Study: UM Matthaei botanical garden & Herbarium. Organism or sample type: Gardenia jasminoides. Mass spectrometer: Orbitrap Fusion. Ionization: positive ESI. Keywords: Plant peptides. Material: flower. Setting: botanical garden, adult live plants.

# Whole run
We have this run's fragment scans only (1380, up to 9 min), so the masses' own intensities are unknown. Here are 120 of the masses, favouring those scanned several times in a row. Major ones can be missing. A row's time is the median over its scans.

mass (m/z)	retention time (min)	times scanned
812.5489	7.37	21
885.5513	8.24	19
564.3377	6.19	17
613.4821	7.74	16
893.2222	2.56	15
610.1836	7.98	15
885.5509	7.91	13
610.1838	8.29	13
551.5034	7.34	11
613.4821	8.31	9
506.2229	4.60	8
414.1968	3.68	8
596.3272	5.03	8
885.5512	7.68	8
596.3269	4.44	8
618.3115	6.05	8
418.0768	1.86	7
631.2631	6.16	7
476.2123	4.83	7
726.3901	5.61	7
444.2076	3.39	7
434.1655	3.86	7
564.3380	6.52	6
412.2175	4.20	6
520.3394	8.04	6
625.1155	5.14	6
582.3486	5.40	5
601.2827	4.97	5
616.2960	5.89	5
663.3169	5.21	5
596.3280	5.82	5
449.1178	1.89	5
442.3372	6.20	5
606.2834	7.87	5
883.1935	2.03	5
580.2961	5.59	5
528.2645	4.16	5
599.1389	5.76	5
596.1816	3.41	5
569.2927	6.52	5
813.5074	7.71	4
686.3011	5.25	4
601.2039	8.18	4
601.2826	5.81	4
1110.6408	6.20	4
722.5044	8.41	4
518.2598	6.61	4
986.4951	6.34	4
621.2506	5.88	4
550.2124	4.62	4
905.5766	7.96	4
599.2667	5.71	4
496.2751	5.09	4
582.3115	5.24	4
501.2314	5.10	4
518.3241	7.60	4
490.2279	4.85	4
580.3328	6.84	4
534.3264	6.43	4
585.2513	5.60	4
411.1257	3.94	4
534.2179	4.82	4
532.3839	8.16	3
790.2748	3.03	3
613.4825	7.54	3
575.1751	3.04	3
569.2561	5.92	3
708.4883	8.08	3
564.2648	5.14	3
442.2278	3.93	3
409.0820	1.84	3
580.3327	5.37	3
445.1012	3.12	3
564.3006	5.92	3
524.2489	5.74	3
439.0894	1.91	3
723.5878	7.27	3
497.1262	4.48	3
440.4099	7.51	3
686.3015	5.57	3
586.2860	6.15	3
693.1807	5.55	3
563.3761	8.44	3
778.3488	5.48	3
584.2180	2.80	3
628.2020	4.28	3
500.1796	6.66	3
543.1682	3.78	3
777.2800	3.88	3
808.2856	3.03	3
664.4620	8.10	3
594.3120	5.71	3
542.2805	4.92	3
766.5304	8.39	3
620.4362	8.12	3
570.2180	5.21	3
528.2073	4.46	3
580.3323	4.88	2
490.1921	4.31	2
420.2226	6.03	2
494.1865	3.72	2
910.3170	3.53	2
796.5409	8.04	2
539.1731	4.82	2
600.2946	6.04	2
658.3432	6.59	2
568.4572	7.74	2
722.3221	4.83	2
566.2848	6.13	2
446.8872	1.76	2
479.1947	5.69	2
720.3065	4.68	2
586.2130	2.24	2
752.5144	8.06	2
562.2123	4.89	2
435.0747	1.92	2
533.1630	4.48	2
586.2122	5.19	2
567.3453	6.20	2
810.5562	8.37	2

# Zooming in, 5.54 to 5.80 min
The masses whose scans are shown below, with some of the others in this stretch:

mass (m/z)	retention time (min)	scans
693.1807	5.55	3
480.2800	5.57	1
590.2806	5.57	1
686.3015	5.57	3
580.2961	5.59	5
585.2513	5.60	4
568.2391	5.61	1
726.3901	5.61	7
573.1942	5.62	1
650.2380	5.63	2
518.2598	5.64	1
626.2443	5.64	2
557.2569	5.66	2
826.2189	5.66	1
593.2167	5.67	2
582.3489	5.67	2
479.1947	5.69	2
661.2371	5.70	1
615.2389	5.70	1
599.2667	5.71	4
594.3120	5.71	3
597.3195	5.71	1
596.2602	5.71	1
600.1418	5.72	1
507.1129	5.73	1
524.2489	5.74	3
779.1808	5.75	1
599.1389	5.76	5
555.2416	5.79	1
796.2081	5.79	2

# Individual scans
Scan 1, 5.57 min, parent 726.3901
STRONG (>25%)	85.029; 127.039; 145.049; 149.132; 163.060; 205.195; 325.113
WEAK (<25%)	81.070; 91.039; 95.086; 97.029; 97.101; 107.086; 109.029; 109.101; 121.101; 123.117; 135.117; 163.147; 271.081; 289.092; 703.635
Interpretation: Likely formula C33H56O16 ([M+NH4]+, ion C33H60NO16+). Confidence 0.98. Likely class: Prenol lipids.
Peak formulas, by exact mass: 81.070 = C6H9+; 85.029 = C4H5O2+; 95.086 = C7H11+; 97.029 = C5H5O2+; 109.101 = C8H13+; 121.101 = C9H13+; 123.117 = C9H15+; 127.039 = C6H7O3+; 135.117 = C10H15+; 145.049 = C6H9O4+; 149.132 = C11H17+; 163.060 = C6H11O5+; 205.195 = C15H25+; 271.081 = C12H15O7+; 289.092 = C12H17O8+; 325.113 = C12H21O10+

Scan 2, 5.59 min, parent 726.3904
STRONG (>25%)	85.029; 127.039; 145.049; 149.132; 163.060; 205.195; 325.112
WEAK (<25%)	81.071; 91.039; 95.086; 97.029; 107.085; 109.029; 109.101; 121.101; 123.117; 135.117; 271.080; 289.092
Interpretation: Likely formula C33H56O16 ([M+NH4]+, ion C33H60NO16+). Confidence 0.98. Likely class: Prenol lipids.
Peak formulas, by exact mass: 81.071 = C6H9+; 85.029 = C4H5O2+; 91.039 = C3H7O3+; 95.086 = C7H11+; 97.029 = C5H5O2+; 109.101 = C8H13+; 123.117 = C9H15+; 127.039 = C6H7O3+; 135.117 = C10H15+; 145.049 = C6H9O4+; 149.132 = C11H17+; 163.060 = C6H11O5+; 205.195 = C15H25+; 289.092 = C12H17O8+; 325.112 = C12H21O10+

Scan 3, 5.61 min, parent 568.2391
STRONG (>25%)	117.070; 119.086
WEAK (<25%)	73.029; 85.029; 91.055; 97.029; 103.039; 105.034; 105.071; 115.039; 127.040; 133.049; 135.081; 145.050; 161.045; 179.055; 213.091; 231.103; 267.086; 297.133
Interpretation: Ion formula probably C27H38NO12+. Confidence 0.80.
Peak formulas, by exact mass: 73.029 = C3H5O2+; 91.055 = C7H7+; 97.029 = C5H5O2+; 105.034 = C7H5O+; 105.071 = C8H9+; 115.039 = C5H7O3+; 117.070 = C9H9+; 119.086 = C9H11+; 133.049 = C5H9O4+; 135.081 = C9H11O+; 179.055 = C6H11O6+; 297.133 = C15H21O6+

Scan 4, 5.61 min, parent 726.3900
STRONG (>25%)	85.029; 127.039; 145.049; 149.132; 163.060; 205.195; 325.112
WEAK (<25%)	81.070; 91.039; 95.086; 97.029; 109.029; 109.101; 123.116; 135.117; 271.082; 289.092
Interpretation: Likely formula C33H56O16 ([M+NH4]+, ion C33H60NO16+). Confidence 0.98.
Peak formulas, by exact mass: 81.070 = C6H9+; 85.029 = C4H5O2+; 95.086 = C7H11+; 97.029 = C5H5O2+; 109.101 = C8H13+; 127.039 = C6H7O3+; 145.049 = C6H9O4+; 149.132 = C11H17+; 163.060 = C6H11O5+; 205.195 = C15H25+; 289.092 = C12H17O8+; 325.112 = C12H21O10+

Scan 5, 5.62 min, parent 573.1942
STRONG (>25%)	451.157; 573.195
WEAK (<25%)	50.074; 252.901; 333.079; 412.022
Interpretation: Composition C27H34NaO12+; not identified further. Confidence 0.95.
Peak formulas, by exact mass: 333.079 = C11H18NaO10+; 451.157 = C20H28NaO10+; 573.195 = precursor

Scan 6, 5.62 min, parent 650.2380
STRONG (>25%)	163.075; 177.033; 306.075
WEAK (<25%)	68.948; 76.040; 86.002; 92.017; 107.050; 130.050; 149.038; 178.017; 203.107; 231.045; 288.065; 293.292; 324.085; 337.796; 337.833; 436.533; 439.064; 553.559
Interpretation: By mass alone: 130.050 C5H8NO3+. Tentative formulas, best first: C30H40N3O11S+, score 0.08.

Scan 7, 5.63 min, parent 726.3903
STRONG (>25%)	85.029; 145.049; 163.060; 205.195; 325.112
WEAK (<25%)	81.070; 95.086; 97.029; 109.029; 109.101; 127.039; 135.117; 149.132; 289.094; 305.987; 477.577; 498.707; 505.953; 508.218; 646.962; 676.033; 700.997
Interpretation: Likely formula C33H56O16 ([M+NH4]+, ion C33H60NO16+). Confidence 0.98.
Peak formulas, by exact mass: 85.029 = C4H5O2+; 95.086 = C7H11+; 97.029 = C5H5O2+; 109.101 = C8H13+; 127.039 = C6H7O3+; 145.049 = C6H9O4+; 149.132 = C11H17+; 163.060 = C6H11O5+; 205.195 = C15H25+; 325.112 = C12H21O10+

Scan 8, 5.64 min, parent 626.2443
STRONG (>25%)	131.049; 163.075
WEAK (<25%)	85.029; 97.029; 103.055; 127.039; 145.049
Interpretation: Likely formula C29H36O14 ([M+NH4]+, ion C29H40NO14+). Confidence 0.93.
Peak formulas, by exact mass: 85.029 = C4H5O2+; 131.049 = C9H7O+; 145.049 = C6H9O4+; 163.075 = C10H11O2+

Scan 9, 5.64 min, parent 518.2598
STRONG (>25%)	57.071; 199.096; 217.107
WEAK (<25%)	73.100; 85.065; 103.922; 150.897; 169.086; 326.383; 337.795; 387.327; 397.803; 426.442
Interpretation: Ion formula probably C24H40NO11+. Confidence 0.73.
Peak formulas, by exact mass: 57.071 = C4H9+; 85.065 = C5H9O+; 169.086 = C9H13O3+; 199.096 = C10H15O4+; 217.107 = C10H17O5+

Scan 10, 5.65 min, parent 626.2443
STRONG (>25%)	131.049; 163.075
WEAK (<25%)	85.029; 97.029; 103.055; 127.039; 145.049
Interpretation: Likely formula C29H36O14 ([M+NH4]+, ion C29H40NO14+). Confidence 0.93.
Peak formulas, by exact mass: 85.029 = C4H5O2+; 97.029 = C5H5O2+; 127.039 = C6H7O3+; 131.049 = C9H7O+; 145.049 = C6H9O4+; 163.075 = C10H11O2+

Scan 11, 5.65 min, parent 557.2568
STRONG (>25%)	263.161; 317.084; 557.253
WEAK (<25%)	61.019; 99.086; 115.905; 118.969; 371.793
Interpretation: Tentative formulas, best first: C25H42NaO12+, score 0.57. If right, neutral C25H42O12, [M+Na]+. Assuming C25H42NaO12+: assigned ions: 317.084 C11H18NaO9+, 263.161 C14H24NaO3+.

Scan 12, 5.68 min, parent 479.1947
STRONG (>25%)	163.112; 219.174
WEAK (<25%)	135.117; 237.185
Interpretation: Tentative formulas, best first: C21H35O10S+, score 0.82. Assuming C21H35O10S+: fragment formulas: 237.185 C15H25O2+, 219.174 C15H23O+, 163.112 C11H15O+, 135.117 C10H15+.

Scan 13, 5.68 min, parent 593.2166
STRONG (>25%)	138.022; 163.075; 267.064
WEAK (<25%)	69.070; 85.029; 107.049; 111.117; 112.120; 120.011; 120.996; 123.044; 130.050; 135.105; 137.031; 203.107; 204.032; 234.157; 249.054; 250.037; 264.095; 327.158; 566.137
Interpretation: By mass alone: 130.050 C5H8NO3+, 123.044 C7H7O2+, 111.117 C8H15+, 107.049 C7H7O+.

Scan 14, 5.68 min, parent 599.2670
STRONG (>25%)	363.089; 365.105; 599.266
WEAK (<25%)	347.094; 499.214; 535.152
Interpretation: Likely formula C27H44O13 ([M+Na]+, ion C27H44NaO13+). Confidence 0.99.
Peak formulas, by exact mass: 363.089 = C12H20NaO11+; 365.105 = C12H22NaO11+; 499.214 = C22H36NaO11+; 599.266 = precursor

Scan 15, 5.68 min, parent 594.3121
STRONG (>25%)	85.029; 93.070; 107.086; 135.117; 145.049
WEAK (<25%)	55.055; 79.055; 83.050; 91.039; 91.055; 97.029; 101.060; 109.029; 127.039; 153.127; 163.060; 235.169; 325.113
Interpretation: Comes out with scan 14, and together they fit one molecule, C27H44O13, as [M+Na]+ there and [M+NH4]+ here. So this ion is probably C27H48NO13+.
Peak formulas, by exact mass: 79.055 = C6H7+; 83.050 = C5H7O+; 85.029 = C4H5O2+; 93.070 = C7H9+; 97.029 = C5H5O2+; 107.086 = C8H11+; 127.039 = C6H7O3+; 135.117 = C10H15+; 145.049 = C6H9O4+; 163.060 = C6H11O5+; 235.169 = C15H23O2+

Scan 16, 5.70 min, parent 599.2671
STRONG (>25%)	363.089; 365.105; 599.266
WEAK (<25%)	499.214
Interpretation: Likely formula C27H44O13 ([M+Na]+, ion C27H44NaO13+). Confidence 0.99.
Peak formulas, by exact mass: 363.089 = C12H20NaO11+; 365.105 = C12H22NaO11+; 499.214 = C22H36NaO11+; 599.266 = precursor

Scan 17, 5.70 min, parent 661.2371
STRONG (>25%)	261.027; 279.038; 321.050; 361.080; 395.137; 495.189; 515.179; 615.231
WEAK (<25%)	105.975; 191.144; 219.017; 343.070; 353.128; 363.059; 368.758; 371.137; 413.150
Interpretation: Mass differences fit CH2O2 to 615.231, C6H10O4 to 515.179. Tentative formulas, best first: C33H38N2NaO11+, score 0.25.

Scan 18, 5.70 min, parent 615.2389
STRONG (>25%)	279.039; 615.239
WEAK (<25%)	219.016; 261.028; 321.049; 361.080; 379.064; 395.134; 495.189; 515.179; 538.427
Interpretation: Elutes with scan 14, and the two masses fit one molecule, C27H44O13, as [M+Na]+ there and [M+K]+ here. Going by this scan only: Ion formula probably C30H40NaO12+. This scan alone may not settle the call.

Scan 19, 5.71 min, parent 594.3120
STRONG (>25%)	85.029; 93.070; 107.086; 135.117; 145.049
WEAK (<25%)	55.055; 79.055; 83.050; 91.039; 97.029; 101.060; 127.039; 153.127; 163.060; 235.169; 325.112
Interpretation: Comes out with scan 14, and together they fit one molecule, C27H44O13, as [M+Na]+ there and [M+NH4]+ here. The ion is then C27H48NO13+.
Peak formulas, by exact mass: 83.050 = C5H7O+; 85.029 = C4H5O2+; 93.070 = C7H9+; 97.029 = C5H5O2+; 107.086 = C8H11+; 127.039 = C6H7O3+; 135.117 = C10H15+; 145.049 = C6H9O4+; 153.127 = C10H17O+; 163.060 = C6H11O5+; 235.169 = C15H23O2+

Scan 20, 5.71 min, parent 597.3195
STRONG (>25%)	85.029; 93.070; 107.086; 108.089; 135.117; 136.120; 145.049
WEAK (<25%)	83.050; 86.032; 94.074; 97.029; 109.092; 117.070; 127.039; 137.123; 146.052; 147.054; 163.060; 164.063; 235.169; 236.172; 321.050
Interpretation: By mass alone: 145.049 C6H9O4+, 135.117 C10H15+, 127.039 C6H7O3+, 117.070 C9H9+, 107.086 C8H11+, 97.029 C5H5O2+, 93.070 C7H9+, 85.029 C4H5O2+, 83.050 C5H7O+.

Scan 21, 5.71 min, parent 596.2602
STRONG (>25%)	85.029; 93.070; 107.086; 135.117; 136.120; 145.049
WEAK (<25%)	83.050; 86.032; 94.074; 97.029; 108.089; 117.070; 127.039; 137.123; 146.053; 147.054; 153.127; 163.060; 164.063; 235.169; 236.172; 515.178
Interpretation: By mass alone: 145.049 C6H9O4+, 135.117 C10H15+, 127.039 C6H7O3+, 117.070 C9H9+, 107.086 C8H11+, 97.029 C5H5O2+, 93.070 C7H9+, 85.029 C4H5O2+, 83.050 C5H7O+.

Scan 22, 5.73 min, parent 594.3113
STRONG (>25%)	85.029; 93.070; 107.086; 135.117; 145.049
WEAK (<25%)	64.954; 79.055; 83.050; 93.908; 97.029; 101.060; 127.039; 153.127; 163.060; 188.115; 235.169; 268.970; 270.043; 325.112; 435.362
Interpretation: Appears at about the same time as scan 14, and together they fit one molecule, C27H44O13, as [M+Na]+ there and [M+NH4]+ here. The ion is then C27H48NO13+.
Peak formulas, by exact mass: 83.050 = C5H7O+; 85.029 = C4H5O2+; 93.070 = C7H9+; 97.029 = C5H5O2+; 107.086 = C8H11+; 127.039 = C6H7O3+; 135.117 = C10H15+; 145.049 = C6H9O4+; 163.060 = C6H11O5+; 235.169 = C15H23O2+; 325.112 = C12H21O10+

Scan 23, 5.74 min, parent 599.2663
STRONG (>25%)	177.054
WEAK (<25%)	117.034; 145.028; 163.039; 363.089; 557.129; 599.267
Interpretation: Likely formula C27H44O13 ([M+Na]+, ion C27H44NaO13+). This scan alone may not settle the call. Confidence 0.92.
Peak formulas, by exact mass: 145.028 = C9H5O2+; 163.039 = C9H7O3+; 177.054 = C10H9O3+; 363.089 = C12H20NaO11+; 599.267 = precursor

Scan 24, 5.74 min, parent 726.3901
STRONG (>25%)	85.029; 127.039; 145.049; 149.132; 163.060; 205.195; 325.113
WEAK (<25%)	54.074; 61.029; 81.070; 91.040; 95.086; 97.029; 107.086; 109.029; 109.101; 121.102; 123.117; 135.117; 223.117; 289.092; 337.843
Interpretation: Likely formula C33H56O16 ([M+NH4]+, ion C33H60NO16+). Confidence 0.98.
Peak formulas, by exact mass: 81.070 = C6H9+; 85.029 = C4H5O2+; 91.040 = C3H7O3+; 95.086 = C7H11+; 97.029 = C5H5O2+; 107.086 = C8H11+; 109.101 = C8H13+; 121.102 = C9H13+; 123.117 = C9H15+; 127.039 = C6H7O3+; 135.117 = C10H15+; 145.049 = C6H9O4+; 149.132 = C11H17+; 163.060 = C6H11O5+; 205.195 = C15H25+; 289.092 = C12H17O8+; 325.113 = C12H21O10+

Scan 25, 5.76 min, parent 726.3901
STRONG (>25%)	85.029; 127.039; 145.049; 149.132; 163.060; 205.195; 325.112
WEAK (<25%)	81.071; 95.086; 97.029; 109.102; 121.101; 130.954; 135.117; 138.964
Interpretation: Likely formula C33H56O16 ([M+NH4]+, ion C33H60NO16+). Confidence 0.98.
Peak formulas, by exact mass: 81.071 = C6H9+; 85.029 = C4H5O2+; 95.086 = C7H11+; 97.029 = C5H5O2+; 109.102 = C8H13+; 121.101 = C9H13+; 127.039 = C6H7O3+; 135.117 = C10H15+; 145.049 = C6H9O4+; 149.132 = C11H17+; 163.060 = C6H11O5+; 205.195 = C15H25+

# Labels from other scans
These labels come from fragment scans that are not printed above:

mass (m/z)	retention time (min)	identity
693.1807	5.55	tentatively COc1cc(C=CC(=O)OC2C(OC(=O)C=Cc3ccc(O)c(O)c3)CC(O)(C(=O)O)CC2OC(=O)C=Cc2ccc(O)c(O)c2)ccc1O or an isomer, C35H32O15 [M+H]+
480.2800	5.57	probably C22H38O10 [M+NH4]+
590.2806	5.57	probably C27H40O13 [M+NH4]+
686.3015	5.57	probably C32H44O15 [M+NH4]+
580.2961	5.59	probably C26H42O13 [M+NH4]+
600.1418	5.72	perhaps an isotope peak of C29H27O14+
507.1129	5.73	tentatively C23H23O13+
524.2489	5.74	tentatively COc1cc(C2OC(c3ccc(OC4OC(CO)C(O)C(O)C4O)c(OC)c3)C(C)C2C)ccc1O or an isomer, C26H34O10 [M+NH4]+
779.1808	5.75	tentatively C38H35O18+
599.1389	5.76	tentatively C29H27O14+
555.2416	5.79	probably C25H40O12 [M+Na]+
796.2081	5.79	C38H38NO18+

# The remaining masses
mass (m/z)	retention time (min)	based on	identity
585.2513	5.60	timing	probably [M+Na]+ of the molecule that gives 580.2961 (C26H42O13)
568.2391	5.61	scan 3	tentatively C27H38NO12+
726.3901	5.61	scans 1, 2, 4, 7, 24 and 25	probably C33H56O16 [M+NH4]+
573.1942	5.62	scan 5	C27H34NaO12+
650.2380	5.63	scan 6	not assigned
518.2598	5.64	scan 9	tentatively C24H40NO11+
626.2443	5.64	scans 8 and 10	probably C29H36O14 [M+NH4]+
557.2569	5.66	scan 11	not assigned
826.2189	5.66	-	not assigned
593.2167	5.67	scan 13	not assigned
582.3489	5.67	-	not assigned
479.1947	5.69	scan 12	not assigned
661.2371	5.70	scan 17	not assigned
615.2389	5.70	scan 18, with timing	tentatively C30H40NaO12+, though it may just be [M+K]+ of the molecule that gives 594.3120 (C27H44O13)
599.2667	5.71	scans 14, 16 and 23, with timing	probably [M+Na]+ of the molecule that gives 594.3120 (C27H44O13)
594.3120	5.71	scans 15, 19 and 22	probably C27H44O13 [M+NH4]+
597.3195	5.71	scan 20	not assigned
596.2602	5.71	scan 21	not assigned

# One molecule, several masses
- At 5.59 min, 2 masses probably come from one molecule, C26H42O13: 580.2961 [M+NH4]+ and 585.2513 [M+Na]+.
- At 5.71 min, 2 masses probably come from one molecule, C27H44O13: 594.3120 [M+NH4]+ and 599.2667 [M+Na]+.